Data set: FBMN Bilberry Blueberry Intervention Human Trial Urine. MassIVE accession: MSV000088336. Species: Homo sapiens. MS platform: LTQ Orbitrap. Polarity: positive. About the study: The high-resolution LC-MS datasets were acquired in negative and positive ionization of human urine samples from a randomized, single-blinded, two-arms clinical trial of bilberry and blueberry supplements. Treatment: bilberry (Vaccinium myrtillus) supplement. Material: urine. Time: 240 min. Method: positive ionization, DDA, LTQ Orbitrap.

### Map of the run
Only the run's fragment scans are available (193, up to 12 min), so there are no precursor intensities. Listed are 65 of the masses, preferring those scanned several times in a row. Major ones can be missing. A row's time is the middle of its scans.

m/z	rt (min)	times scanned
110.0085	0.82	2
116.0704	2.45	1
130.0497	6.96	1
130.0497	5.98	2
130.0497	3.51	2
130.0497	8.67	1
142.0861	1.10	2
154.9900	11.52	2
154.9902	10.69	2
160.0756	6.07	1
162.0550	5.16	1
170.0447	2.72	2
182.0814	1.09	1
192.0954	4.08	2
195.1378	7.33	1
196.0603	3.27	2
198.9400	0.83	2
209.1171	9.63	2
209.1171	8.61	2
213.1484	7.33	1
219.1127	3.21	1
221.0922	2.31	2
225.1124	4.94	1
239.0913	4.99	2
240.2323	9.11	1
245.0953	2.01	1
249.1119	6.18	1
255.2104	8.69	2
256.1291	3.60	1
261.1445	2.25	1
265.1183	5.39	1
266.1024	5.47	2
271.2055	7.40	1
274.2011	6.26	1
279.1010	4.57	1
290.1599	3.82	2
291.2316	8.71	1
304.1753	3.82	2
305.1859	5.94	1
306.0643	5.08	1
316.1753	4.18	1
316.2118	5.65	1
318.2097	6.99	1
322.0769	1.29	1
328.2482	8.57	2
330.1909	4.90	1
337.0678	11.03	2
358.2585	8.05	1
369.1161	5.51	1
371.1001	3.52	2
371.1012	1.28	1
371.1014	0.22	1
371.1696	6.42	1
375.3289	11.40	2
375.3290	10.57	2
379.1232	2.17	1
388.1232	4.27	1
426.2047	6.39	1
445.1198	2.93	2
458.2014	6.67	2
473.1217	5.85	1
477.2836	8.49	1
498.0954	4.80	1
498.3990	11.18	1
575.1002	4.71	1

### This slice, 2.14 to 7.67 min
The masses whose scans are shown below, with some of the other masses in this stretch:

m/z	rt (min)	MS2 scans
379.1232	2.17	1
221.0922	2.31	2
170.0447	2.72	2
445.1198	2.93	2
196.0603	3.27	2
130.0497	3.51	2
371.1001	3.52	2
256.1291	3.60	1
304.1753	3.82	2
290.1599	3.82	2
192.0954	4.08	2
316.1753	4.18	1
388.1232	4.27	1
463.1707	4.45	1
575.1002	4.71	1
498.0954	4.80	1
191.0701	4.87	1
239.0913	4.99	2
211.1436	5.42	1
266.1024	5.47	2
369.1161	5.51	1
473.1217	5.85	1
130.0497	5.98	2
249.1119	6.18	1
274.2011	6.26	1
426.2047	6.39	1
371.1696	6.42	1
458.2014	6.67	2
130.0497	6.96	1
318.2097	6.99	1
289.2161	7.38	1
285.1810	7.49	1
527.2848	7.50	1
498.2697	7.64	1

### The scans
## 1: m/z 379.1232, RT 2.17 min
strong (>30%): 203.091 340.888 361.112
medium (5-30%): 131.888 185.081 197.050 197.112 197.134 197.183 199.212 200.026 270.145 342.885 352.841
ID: [M+H]+ of C17H16F6N2O: mefloquine, OC(c1cc(C(F)(F)F)nc2c(C(F)(F)F)cccc12)C1CCCCN1.
Fragment ions:
- 203.091 = C10H12F3N+•
- 361.112 = C17H15F6N2+ (H2O lost)
Possible structures for C17H16F6N2O [M+H]+ (probability):
- mefloquine, OC(c1cc(C(F)(F)F)nc2c(C(F)(F)F)cccc12)C1CCCCN1, p=1.00
- not listed, p=0.00

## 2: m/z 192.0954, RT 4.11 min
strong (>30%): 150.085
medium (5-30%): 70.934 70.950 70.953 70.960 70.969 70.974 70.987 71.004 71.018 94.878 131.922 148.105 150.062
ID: Precursor loses C2H2O to 150.085. Formula: undetermined. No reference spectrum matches.

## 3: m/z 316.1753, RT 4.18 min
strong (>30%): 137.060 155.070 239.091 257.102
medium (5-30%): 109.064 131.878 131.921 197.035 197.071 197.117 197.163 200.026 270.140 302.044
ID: Ion formula C15H26NO6+; adduct and structure open.
Fragment ions:
- 109.064 = C7H9O+
- 137.060 = C8H9O2+
- 155.070 = C8H11O3+
- 197.117 = C11H17O3+
- 239.091 = C12H15O5+
- 257.102 = C12H17O6+ (C3H9N lost)

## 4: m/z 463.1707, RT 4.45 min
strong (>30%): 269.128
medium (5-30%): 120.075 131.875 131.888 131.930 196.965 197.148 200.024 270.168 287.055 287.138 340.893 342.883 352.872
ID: Tentative composition C22H27N2O9+.
Fragment ions:
- 269.128 = C16H17N2O2+
- 287.055 = C15H11O6+
- 287.138 = C16H19N2O3+

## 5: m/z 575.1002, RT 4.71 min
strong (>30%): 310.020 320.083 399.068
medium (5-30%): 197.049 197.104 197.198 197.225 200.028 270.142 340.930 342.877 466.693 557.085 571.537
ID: Tentative composition C24H24NaO15+.
Fragment ions:
- 320.083 = C23H12O2+•
- 399.068 = C18H16NaO9+

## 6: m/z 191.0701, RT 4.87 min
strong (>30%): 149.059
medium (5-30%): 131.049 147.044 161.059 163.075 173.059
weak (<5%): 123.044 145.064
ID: Ion formula C11H11O3+; adduct and structure open.
Fragment ions:
- 123.044 = C7H7O2+ (C4H4O lost)
- 131.049 = C9H7O+ (C2H4O2 lost)
- 147.044 = C9H7O2+ (C2H4O lost)
- 149.059 = C9H9O2+ (C2H2O lost)
- 161.059 = C10H9O2+ (CH2O lost)
- 163.075 = C10H11O2+ (CO lost)
- 173.059 = C11H9O2+ (H2O lost)

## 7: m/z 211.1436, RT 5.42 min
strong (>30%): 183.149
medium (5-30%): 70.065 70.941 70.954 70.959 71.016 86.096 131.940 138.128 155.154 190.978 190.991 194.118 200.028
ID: Ion formula C11H19N2O2+; adduct and structure open.
Fragment ions:
- 70.065 = C4H8N+
- 86.096 = C5H12N+
- 138.128 = C9H16N+ (C2H3NO2 lost)
- 155.154 = C9H19N2+ (C2O2 lost)
- 183.149 = C10H19N2O+ (CO lost)
- 194.118 = C11H16NO2+ (NH3 lost)

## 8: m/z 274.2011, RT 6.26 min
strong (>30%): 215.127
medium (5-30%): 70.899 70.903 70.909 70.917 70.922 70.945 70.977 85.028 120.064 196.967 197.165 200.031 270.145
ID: Ion formula C14H28NO4+; adduct and structure open.
Fragment ions:
- 85.028 = C4H5O2+
- 215.127 = C11H19O4+ (C3H9N lost)

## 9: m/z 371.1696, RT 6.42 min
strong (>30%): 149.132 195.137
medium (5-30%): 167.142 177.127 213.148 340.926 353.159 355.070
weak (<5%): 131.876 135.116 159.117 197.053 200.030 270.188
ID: Likely formula C18H26O8 ([M+H]+, ion C18H27O8+).
Fragment ions:
- 149.132 = C11H17+
- 167.142 = C11H19O+
- 177.127 = C12H17O+
- 195.137 = C12H19O2+
- 213.148 = C12H21O3+
- 353.159 = C18H25O7+ (H2O lost)

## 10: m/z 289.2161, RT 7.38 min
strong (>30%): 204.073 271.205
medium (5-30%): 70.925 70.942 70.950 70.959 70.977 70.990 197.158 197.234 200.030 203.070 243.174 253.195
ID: Likely formula C19H28O2 ([M+H]+, ion C19H29O2+). Much of the strong signal is not assigned to this ion.

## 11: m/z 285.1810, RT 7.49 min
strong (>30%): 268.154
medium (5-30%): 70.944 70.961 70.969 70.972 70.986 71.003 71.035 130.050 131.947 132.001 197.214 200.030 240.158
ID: Tentative composition C14H25N2O4+. Much of the strong signal is not assigned to this ion.

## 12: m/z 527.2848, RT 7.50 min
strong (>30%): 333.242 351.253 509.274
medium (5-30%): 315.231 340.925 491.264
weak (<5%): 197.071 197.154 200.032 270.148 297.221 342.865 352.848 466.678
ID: Ion formula C27H43O10+; adduct and structure open.
Fragment ions:
- 315.231 = C21H31O2+
- 333.242 = C21H33O3+
- 351.253 = C21H35O4+
- 491.264 = C27H39O8+ (2 H2O lost)
- 509.274 = C27H41O9+ (H2O lost)

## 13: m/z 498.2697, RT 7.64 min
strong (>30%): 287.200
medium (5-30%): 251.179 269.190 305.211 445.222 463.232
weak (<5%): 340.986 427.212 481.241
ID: Likely formula C25H36O9 ([M+NH4]+, ion C25H40NO9+). Likely class: Steroids and steroid derivatives.
Fragment ions:
- 251.179 = C19H23+
- 269.190 = C19H25O+
- 287.200 = C19H27O2+
- 305.211 = C19H29O3+
- 445.222 = C25H33O7+ (2 H2O + NH3 lost)
- 463.232 = C25H35O8+ (H2O + NH3 lost)
Possible structures for C25H36O9 [M+NH4]+ (probability):
- 11-Oxo-androsterone glucuronide, CC12CC(=O)C3C(CCC4CC(OC5OC(C(=O)O)C(O)C(O)C5O)CCC43C)C1CCC2=O, p=0.31
- not listed, p=0.69

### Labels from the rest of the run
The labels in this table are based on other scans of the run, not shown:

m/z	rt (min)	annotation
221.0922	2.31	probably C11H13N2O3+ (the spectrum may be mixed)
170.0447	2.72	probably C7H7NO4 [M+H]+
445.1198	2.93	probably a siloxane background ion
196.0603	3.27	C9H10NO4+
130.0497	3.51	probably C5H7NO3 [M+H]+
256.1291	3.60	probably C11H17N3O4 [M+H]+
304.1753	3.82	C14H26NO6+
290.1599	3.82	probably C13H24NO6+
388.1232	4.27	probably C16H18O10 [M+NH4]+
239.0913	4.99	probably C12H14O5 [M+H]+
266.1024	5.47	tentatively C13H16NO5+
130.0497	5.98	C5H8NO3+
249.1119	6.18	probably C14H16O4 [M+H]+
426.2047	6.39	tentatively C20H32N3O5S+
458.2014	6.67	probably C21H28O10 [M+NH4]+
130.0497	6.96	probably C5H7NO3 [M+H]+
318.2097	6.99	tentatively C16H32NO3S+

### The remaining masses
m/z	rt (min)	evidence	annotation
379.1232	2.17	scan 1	mefloquine, C17H16F6N2O [M+H]+
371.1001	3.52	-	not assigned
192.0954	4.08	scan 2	not assigned
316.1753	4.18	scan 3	C15H26NO6+
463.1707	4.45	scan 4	tentatively C22H27N2O9+
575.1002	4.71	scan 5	tentatively C24H24NaO15+
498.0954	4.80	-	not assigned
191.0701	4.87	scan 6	C11H11O3+
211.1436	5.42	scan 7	C11H19N2O2+
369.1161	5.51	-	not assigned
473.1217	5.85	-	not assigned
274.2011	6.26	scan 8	C14H28NO4+
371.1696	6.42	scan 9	probably C18H26O8 [M+H]+
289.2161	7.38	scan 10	probably C19H28O2 [M+H]+ (the spectrum may be mixed)
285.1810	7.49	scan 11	tentatively C14H25N2O4+ (the spectrum may be mixed)
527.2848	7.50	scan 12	C27H43O10+
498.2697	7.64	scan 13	probably C25H36O9 [M+NH4]+